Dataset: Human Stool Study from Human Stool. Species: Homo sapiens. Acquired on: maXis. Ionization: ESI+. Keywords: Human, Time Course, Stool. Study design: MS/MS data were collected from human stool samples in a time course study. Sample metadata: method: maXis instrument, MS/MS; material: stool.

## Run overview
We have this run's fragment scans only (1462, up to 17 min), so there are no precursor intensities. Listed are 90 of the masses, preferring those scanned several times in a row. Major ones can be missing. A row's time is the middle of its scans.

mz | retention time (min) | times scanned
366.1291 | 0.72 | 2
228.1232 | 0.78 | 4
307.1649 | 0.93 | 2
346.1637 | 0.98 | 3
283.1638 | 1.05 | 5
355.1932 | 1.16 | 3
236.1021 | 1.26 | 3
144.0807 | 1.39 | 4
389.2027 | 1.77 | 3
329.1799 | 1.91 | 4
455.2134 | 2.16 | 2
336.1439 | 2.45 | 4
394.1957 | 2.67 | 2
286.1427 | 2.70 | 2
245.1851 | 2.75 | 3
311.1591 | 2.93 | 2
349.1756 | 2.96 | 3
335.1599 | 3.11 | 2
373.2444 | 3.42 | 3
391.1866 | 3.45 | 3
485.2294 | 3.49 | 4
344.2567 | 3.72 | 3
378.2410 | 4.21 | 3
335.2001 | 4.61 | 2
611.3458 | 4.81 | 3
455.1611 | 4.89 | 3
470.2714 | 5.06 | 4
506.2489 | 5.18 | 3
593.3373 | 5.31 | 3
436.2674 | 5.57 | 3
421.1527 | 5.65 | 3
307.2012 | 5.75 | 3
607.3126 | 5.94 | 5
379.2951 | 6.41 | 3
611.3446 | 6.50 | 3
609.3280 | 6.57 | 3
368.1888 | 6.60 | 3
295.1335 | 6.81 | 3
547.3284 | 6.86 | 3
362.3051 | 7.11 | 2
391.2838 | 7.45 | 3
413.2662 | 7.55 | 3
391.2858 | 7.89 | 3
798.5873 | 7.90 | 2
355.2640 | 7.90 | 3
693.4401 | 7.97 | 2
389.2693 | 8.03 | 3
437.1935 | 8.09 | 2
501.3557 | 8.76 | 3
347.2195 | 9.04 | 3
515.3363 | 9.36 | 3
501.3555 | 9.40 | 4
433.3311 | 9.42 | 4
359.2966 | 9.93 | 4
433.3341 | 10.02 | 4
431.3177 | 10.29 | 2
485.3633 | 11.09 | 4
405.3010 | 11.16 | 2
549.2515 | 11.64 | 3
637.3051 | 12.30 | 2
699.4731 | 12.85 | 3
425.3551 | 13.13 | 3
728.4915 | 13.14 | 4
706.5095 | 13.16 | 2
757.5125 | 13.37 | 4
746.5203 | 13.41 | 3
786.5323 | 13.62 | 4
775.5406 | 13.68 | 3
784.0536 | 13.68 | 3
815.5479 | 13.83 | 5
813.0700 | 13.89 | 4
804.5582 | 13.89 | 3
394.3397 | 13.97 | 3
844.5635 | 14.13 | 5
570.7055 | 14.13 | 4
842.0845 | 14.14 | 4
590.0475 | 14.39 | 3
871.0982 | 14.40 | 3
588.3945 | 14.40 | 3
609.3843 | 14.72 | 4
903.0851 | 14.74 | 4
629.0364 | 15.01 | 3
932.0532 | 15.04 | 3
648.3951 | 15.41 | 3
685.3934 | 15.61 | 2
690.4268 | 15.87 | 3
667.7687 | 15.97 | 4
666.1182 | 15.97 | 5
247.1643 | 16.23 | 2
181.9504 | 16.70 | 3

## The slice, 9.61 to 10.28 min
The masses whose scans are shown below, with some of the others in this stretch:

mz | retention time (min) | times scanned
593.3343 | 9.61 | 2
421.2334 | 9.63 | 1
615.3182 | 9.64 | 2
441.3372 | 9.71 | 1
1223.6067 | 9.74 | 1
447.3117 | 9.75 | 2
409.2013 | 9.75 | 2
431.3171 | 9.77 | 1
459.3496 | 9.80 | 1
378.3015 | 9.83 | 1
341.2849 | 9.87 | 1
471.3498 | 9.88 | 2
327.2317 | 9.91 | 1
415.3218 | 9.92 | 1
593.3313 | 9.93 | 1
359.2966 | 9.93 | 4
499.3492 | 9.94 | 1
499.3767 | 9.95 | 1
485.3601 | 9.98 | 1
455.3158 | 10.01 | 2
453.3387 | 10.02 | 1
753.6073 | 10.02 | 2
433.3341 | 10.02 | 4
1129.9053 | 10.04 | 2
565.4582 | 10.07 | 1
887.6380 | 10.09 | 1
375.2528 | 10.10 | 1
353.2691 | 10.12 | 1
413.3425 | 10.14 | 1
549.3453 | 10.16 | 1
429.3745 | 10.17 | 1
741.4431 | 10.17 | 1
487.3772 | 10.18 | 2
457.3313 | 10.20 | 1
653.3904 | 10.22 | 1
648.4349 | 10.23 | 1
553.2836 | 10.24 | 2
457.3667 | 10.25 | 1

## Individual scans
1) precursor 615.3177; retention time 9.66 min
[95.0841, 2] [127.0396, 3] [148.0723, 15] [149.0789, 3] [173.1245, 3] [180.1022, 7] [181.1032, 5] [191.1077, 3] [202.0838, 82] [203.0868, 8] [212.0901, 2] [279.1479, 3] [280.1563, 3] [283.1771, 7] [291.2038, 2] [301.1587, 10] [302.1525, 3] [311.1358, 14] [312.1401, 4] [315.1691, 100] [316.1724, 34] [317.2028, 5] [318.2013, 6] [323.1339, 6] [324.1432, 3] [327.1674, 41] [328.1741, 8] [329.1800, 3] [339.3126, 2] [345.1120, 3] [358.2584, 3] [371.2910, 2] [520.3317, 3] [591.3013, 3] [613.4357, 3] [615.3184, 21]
Likely formula C33H44N4O6 ([M+Na]+, ion C33H44N4NaO6+).
Chance of each structure for C33H44N4O6 [M+Na]+:
- 0.14 C=CC1=C(C)C(Cc2[nH]c(CC3=C(CCC(=O)O)C(C)C(=CC4NC(=O)C(C)C4CC)N3)c(CCC(=O)O)c2C)NC1=O
- 0.86 other
Peaks:
- 180.1022 C10H14NO2+
- 202.0838 C10H13NNaO2+
- 301.1587 C22H21O+
- 615.3184 C33H44N4NaO6+ (precursor)

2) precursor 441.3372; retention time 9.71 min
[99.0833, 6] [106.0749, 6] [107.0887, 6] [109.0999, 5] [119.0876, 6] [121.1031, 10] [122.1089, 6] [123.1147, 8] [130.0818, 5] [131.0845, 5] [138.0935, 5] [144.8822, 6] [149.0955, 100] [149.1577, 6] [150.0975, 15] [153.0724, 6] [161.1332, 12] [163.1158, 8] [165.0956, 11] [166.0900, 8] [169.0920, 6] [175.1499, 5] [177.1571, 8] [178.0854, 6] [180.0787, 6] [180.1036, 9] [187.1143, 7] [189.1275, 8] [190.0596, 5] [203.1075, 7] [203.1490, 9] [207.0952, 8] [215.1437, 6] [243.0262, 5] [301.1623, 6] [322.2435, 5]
Ion formula C29H45O3+; adduct and structure open. Class: Prenol lipids.
Chance of each structure for C29H44O3 [M+H]+:
- 0.46 Vatiquinone, CC(C)=CCCC(C)=CCCC(C)=CCCC(C)(O)CCC1=C(C)C(=O)C(C)=C(C)C1=O
- 0.54 other
Peaks:
- 131.0845 C10H11+
- 149.0955 C10H13O+
- 161.1332 C12H17+
- 189.1275 C13H17O+
- 203.1075 C13H15O2+
- 215.1437 C15H19O+

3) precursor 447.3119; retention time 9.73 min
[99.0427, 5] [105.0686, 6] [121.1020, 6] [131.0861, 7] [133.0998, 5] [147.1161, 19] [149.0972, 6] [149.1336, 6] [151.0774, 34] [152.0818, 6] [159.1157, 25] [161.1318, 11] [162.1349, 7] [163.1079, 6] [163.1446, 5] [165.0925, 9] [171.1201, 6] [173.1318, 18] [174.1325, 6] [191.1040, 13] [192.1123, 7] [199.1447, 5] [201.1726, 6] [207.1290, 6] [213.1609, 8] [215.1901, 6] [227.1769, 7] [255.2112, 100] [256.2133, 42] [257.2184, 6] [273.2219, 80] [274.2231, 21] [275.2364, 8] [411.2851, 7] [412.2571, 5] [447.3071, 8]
Best ion formula, uncertain: C27H43O5+. This scan alone may not settle the call.
Peaks:
- 105.0686 C8H9+
- 121.1020 C9H13+
- 131.0861 C10H11+
- 147.1161 C11H15+
- 149.0972 C10H13O+
- 149.1336 C11H17+
- 159.1157 C12H15+
- 161.1318 C12H17+
- 173.1318 C13H17+
- 255.2112 C19H27+
- 273.2219 C19H29O+
- 275.2364 C19H31O+
- 447.3071 C27H43O5+ (precursor)

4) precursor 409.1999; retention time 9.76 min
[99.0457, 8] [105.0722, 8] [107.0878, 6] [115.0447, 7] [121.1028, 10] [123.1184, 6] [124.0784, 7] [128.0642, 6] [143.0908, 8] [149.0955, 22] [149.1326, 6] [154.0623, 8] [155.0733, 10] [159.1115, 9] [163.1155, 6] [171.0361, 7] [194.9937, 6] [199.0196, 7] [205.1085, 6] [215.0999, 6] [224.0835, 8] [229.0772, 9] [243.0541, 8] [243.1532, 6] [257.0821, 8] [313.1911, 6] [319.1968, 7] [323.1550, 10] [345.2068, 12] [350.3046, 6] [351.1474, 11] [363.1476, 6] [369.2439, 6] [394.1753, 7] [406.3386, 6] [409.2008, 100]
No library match. No formula scored well. Fragments with one fitting formula: 149.1326 C11H17+.

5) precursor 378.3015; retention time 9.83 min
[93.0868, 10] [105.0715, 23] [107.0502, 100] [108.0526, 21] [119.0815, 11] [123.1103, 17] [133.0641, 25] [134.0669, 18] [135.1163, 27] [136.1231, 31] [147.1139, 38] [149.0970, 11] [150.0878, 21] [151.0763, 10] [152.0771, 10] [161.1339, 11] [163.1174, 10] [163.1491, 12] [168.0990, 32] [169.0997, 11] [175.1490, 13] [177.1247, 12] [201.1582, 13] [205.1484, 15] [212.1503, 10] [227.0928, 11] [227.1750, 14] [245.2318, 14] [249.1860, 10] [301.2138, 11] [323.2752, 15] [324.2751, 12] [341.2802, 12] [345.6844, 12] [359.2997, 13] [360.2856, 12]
Best ion formula, uncertain: C23H40NO3+. Some main peaks are unassigned, so the spectrum may be mixed.

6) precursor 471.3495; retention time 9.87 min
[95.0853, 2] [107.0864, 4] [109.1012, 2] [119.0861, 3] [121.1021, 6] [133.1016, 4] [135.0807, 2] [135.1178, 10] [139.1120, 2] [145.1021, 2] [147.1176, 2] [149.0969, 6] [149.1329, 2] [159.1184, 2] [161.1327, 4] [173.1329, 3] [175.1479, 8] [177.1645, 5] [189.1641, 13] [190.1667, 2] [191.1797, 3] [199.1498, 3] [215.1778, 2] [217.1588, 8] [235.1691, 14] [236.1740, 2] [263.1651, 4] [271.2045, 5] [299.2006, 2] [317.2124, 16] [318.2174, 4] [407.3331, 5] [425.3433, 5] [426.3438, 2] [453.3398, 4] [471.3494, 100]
enoxolone, C30H46O4, [M+H]+, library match (level 2). SMILES CC1(C(=O)O)CCC2(C)CCC3(C)C(=CC(=O)C4C5(C)CCC(O)C(C)(C)C5CCC43C)C2C1 Alternative with the same formula: CC1(C(=O)O)CCC2(C)CCC3(C)C(=C2C1)CC(=O)C1C2(C)CCC(O)C(C)(C)C2CCC13C. (Prenol lipids).
Peaks:
- 95.0853 C7H11+
- 107.0864 C8H11+
- 109.1012 C8H13+
- 119.0861 C9H11+
- 121.1021 C9H13+
- 133.1016 C10H13+
- 135.0807 C9H11O+
- 135.1178 C10H15+
- 145.1021 C11H13+
- 147.1176 C11H15+
- 149.0969 C10H13O+
- 149.1329 C11H17+
- 161.1327 C12H17+
- 173.1329 C13H17+
- 175.1479 C13H19+
- 177.1645 C13H21+
- 189.1641 C14H21+
- 191.1797 C14H23+
- 217.1588 C15H21O+
- 235.1691 C15H23O2+
- 263.1651 C16H23O3+
- 271.2045 C19H27O+
- 299.2006 C20H27O2+
- 317.2124 C20H29O3+
- 407.3331 C29H43O+ loss of CH2O2 + H2O
- 425.3433 C29H45O2+ loss of CH2O2
- 471.3494 C30H47O4+ (precursor)

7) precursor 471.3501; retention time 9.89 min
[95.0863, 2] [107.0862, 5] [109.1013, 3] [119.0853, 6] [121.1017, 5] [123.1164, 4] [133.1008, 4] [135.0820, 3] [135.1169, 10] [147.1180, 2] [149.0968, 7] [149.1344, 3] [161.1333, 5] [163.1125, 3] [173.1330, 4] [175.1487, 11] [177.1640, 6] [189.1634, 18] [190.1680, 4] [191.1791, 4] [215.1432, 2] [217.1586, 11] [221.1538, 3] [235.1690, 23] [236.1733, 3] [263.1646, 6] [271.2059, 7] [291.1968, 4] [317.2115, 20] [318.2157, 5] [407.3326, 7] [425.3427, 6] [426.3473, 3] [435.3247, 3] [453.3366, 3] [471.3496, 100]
[M+H]+ of C30H46O4, probably enoxolone, CC1(C(=O)O)CCC2(C)CCC3(C)C(=CC(=O)C4C5(C)CCC(O)C(C)(C)C5CCC43C)C2C1.
Chance of each structure for C30H46O4 [M+H]+:
- 0.86 enoxolone, CC1(C(=O)O)CCC2(C)CCC3(C)C(=CC(=O)C4C5(C)CCC(O)C(C)(C)C5CCC43C)C2C1
- 0.14 other
Peaks:
- 95.0863 C7H11+
- 107.0862 C8H11+
- 109.1013 C8H13+
- 119.0853 C9H11+
- 121.1017 C9H13+
- 123.1164 C9H15+
- 133.1008 C10H13+
- 135.1169 C10H15+
- 147.1180 C11H15+
- 149.0968 C10H13O+
- 161.1333 C12H17+
- 163.1125 C11H15O+
- 173.1330 C13H17+
- 175.1487 C13H19+
- 177.1640 C13H21+
- 189.1634 C14H21+
- 191.1791 C14H23+
- 215.1432 C15H19O+
- 217.1586 C15H21O+
- 221.1538 C14H21O2+
- 235.1690 C15H23O2+
- 263.1646 C16H23O3+
- 271.2059 C19H27O+
- 291.1968 C18H27O3+
- 317.2115 C20H29O3+
- 407.3326 C29H43O+ loss of CH2O2 + H2O
- 425.3427 C29H45O2+ loss of CH2O2
- 426.3473 C29H46O2+•
- 435.3247 C30H43O2+ loss of 2 H2O
- 453.3366 C30H45O3+ loss of H2O
- 471.3496 C30H47O4+ (precursor)

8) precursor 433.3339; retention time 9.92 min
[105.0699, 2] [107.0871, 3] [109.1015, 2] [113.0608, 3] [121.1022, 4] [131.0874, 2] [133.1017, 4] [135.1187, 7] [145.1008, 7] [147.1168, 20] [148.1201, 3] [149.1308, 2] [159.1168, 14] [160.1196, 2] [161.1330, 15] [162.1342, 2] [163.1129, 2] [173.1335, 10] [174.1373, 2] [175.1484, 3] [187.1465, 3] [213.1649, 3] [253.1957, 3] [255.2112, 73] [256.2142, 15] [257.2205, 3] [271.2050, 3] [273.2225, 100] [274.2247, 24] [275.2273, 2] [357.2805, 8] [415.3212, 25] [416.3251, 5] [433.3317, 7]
Tentatively Barbourgenin, CC1C2C(CC3C4CCC5CC(O)CCC5(C)C4CCC32C)OC12CCC(CO)CO2 or a related isomer (C27H44O4, [M+H]+).
Peaks:
- 121.1022 C9H13+
- 133.1017 C10H13+
- 145.1008 C11H13+
- 147.1168 C11H15+
- 159.1168 C12H15+
- 161.1330 C12H17+
- 173.1335 C13H17+
- 255.2112 C19H27+
- 273.2225 C19H29O+
- 357.2805 C24H37O2+ loss of C3H8O2
- 415.3212 C27H43O3+ loss of H2O
- 433.3317 C27H45O4+ (precursor)

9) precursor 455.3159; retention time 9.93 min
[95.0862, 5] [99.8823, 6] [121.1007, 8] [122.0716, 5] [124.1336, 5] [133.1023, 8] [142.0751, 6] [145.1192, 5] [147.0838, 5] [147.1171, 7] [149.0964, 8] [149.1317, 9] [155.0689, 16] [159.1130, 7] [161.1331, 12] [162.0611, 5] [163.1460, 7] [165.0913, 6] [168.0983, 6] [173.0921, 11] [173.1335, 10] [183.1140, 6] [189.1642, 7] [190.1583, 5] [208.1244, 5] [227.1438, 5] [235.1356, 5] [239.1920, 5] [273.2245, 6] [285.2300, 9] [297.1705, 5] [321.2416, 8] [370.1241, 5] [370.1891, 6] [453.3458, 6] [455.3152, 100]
Comes out with scan 8, and together they fit one molecule, C27H44O4, as [M+H]+ there and [M+Na]+ here. That would make the ion C27H44NaO4+.

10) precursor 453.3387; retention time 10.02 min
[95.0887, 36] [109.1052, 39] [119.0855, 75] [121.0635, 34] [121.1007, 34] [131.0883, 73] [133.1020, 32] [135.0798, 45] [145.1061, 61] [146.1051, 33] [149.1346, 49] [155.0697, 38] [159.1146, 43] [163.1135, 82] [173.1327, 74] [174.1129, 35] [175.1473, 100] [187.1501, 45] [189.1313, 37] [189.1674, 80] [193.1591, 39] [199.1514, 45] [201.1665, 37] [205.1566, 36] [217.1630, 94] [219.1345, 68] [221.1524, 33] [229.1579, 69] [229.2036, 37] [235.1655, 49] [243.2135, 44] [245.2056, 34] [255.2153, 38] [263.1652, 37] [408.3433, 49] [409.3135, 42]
Best ion formula, uncertain: C30H45O3+. Some main peaks are unassigned, so the spectrum may be mixed.

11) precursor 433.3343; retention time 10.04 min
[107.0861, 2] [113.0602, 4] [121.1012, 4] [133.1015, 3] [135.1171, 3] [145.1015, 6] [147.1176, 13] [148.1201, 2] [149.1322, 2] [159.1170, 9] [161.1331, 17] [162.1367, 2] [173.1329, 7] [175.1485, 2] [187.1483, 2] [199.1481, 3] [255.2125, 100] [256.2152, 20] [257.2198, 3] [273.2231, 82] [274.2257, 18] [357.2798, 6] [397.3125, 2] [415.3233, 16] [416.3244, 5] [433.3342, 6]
Tentatively Barbourgenin, CC1C2C(CC3C4CCC5CC(O)CCC5(C)C4CCC32C)OC12CCC(CO)CO2 or a related isomer (C27H44O4, [M+H]+).
Peaks:
- 145.1015 C11H13+
- 147.1176 C11H15+
- 159.1170 C12H15+
- 161.1331 C12H17+
- 173.1329 C13H17+
- 255.2125 C19H27+
- 273.2231 C19H29O+
- 357.2798 C24H37O2+ loss of C3H8O2
- 415.3233 C27H43O3+ loss of H2O
- 433.3342 C27H45O4+ (precursor)

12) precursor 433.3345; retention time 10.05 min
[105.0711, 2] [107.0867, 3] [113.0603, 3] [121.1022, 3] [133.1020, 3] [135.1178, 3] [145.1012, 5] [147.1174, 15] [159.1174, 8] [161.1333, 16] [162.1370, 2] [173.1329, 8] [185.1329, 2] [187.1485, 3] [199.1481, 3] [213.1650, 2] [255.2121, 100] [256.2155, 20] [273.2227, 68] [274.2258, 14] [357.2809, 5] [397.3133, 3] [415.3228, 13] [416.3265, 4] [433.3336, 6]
Tentatively Barbourgenin, CC1C2C(CC3C4CCC5CC(O)CCC5(C)C4CCC32C)OC12CCC(CO)CO2 or a related isomer (C27H44O4, [M+H]+).
Peaks:
- 145.1012 C11H13+
- 147.1174 C11H15+
- 159.1174 C12H15+
- 161.1333 C12H17+
- 173.1329 C13H17+
- 255.2121 C19H27+
- 273.2227 C19H29O+
- 357.2809 C24H37O2+ loss of C3H8O2
- 415.3228 C27H43O3+ loss of H2O
- 433.3336 C27H45O4+ (precursor)

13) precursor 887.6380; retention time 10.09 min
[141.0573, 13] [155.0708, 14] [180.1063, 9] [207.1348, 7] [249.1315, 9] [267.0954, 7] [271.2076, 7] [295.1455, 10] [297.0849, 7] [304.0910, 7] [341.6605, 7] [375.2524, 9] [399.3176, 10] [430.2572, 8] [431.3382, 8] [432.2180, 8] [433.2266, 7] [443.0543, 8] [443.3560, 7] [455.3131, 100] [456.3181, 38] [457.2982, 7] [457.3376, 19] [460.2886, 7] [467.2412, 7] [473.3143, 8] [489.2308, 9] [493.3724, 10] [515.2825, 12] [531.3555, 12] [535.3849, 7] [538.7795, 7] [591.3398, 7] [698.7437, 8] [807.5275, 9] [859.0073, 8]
Appears at about the same time as scan 8, and together they fit one molecule, C27H44O4, as [M+H]+ there and [2M+Na]+ here. So this ion is probably C54H88NaO8+.
Peaks:
- 155.0708 C8H11O3+
- 207.1348 C11H20NaO2+
- 249.1315 C11H21O6+
- 431.3382 C24H47O6+
- 457.2982 C28H41O5+
- 493.3724 C26H53O8+

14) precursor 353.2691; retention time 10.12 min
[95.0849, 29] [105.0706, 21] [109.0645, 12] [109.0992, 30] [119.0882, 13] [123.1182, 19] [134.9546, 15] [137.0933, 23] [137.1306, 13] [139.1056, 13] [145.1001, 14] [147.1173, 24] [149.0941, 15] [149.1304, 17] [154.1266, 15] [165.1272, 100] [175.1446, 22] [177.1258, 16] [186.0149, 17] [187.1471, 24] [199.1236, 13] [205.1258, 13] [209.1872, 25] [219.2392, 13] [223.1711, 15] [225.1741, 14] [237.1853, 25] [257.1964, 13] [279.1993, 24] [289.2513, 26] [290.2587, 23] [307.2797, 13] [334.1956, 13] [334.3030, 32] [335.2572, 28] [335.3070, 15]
Ion formula C21H37O4+; adduct and structure open. Some main peaks are unassigned, so the spectrum may be mixed.

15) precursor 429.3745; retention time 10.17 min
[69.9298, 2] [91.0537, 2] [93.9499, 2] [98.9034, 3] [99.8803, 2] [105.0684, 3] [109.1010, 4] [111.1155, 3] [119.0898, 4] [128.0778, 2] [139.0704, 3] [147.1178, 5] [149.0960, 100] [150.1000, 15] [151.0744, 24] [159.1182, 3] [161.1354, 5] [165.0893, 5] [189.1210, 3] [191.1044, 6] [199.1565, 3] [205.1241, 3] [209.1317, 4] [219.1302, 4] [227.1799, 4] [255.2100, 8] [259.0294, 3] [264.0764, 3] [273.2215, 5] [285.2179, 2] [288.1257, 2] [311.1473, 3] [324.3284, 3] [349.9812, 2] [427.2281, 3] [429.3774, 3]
Best ion formula, uncertain: C29H49O2+.
Peaks:
- 147.1178 C11H15+
- 149.0960 C10H13O+
- 151.0744 C9H11O2+
- 209.1317 C16H17+
- 255.2100 C19H27+
- 273.2215 C19H29O+
- 429.3774 C29H49O2+ (precursor)

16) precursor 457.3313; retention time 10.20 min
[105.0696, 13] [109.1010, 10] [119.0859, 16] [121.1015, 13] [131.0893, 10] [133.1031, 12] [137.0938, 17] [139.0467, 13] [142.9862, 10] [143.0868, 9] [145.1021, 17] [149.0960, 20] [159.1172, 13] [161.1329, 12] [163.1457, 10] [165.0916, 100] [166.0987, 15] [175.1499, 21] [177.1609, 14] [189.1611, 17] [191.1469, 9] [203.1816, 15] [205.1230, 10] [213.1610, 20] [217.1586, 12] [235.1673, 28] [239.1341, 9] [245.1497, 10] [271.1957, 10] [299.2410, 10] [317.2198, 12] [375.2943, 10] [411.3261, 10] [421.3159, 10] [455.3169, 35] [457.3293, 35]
Best ion formula, uncertain: C29H45O4+.

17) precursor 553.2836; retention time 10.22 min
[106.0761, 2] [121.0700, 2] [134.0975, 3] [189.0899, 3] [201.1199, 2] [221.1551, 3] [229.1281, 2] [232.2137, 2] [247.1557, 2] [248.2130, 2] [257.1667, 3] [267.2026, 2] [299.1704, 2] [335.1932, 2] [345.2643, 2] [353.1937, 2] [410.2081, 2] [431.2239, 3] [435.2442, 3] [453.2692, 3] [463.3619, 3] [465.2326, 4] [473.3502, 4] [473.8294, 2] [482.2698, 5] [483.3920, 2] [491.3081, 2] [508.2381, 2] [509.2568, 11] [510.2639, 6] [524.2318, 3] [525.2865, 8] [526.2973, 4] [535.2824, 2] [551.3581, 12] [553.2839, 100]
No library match. No formula scored well. Losses from the precursor: CO to 525.2865. Fragments with one fitting formula: 134.0975 C9H12N+.

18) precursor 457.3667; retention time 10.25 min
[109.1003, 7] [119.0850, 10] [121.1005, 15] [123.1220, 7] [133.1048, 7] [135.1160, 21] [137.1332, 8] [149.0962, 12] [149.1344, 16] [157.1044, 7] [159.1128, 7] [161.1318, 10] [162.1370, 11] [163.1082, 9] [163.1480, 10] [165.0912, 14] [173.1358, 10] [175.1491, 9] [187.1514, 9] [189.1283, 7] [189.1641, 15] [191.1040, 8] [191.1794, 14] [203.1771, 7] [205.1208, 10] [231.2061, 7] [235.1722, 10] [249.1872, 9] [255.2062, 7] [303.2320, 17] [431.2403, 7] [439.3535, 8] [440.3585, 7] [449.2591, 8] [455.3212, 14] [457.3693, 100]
Ion formula C30H49O3+; adduct and structure open.

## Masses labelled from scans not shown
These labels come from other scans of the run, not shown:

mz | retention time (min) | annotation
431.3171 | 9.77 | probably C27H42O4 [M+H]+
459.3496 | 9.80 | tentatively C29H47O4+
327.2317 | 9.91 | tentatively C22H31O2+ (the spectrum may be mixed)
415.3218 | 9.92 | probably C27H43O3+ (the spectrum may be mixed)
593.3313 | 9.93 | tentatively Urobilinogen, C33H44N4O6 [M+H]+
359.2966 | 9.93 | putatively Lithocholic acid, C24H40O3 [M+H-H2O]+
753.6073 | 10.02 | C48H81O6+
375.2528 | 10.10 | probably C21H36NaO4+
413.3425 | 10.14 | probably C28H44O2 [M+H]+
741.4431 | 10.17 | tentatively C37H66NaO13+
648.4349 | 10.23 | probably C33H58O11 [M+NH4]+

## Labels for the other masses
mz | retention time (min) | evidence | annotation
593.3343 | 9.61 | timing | probably [M+H]+ of the molecule that gives 615.3182 (C33H44N4O6)
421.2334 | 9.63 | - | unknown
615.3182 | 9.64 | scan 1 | probably C33H44N4O6 [M+Na]+
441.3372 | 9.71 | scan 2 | C29H45O3+
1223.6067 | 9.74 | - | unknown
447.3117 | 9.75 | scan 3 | tentatively C27H43O5+
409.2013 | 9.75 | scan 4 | unknown
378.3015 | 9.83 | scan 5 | tentatively C23H40NO3+ (the spectrum may be mixed)
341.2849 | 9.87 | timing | probably [M+H-2H2O]+ of the molecule that gives 359.2966 (putatively Lithocholic acid)
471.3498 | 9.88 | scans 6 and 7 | putatively enoxolone or an isomer, C30H46O4 [M+H]+
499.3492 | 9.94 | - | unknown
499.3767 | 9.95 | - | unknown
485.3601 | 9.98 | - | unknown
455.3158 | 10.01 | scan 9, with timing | probably [M+Na]+ of the molecule that gives 433.3341 (tentatively Barbourgenin or an isomer)
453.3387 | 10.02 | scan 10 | tentatively C30H45O3+ (the spectrum may be mixed)
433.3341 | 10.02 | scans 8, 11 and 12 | tentatively Barbourgenin or an isomer, C27H44O4 [M+H]+
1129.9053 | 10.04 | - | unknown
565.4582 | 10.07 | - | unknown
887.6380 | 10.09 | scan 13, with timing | probably [2M+Na]+ of the molecule that gives 433.3341 (tentatively Barbourgenin or an isomer)
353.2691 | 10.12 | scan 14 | probably C21H37O4+ (the spectrum may be mixed)
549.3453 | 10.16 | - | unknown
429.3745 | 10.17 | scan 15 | tentatively C29H49O2+
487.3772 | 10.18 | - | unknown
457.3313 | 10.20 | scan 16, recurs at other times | tentatively C29H45O4+ (perhaps background, or a peak's tail)
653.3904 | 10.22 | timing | probably [M+Na]+ of the molecule that gives 648.4349 (C33H58O11)
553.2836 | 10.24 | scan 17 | unknown
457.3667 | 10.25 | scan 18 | probably C30H49O3+

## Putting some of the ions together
- At 9.64 min, 2 masses probably come from one molecule, C33H44N4O6: 615.3182 [M+Na]+ and 593.3343 [M+H]+.
- At 9.93 min, 2 masses probably come from one molecule, putatively Lithocholic acid (C24H40O3): 359.2966 [M+H-H2O]+ and 341.2849 [M+H-2H2O]+.
- At 10.02 min, 3 masses probably come from one molecule, tentatively Barbourgenin or an isomer (C27H44O4): 433.3341 [M+H]+, 455.3158 [M+Na]+ and 887.6380 [2M+Na]+.
- At 10.23 min, 2 masses probably come from one molecule, C33H58O11: 648.4349 [M+NH4]+ and 653.3904 [M+Na]+.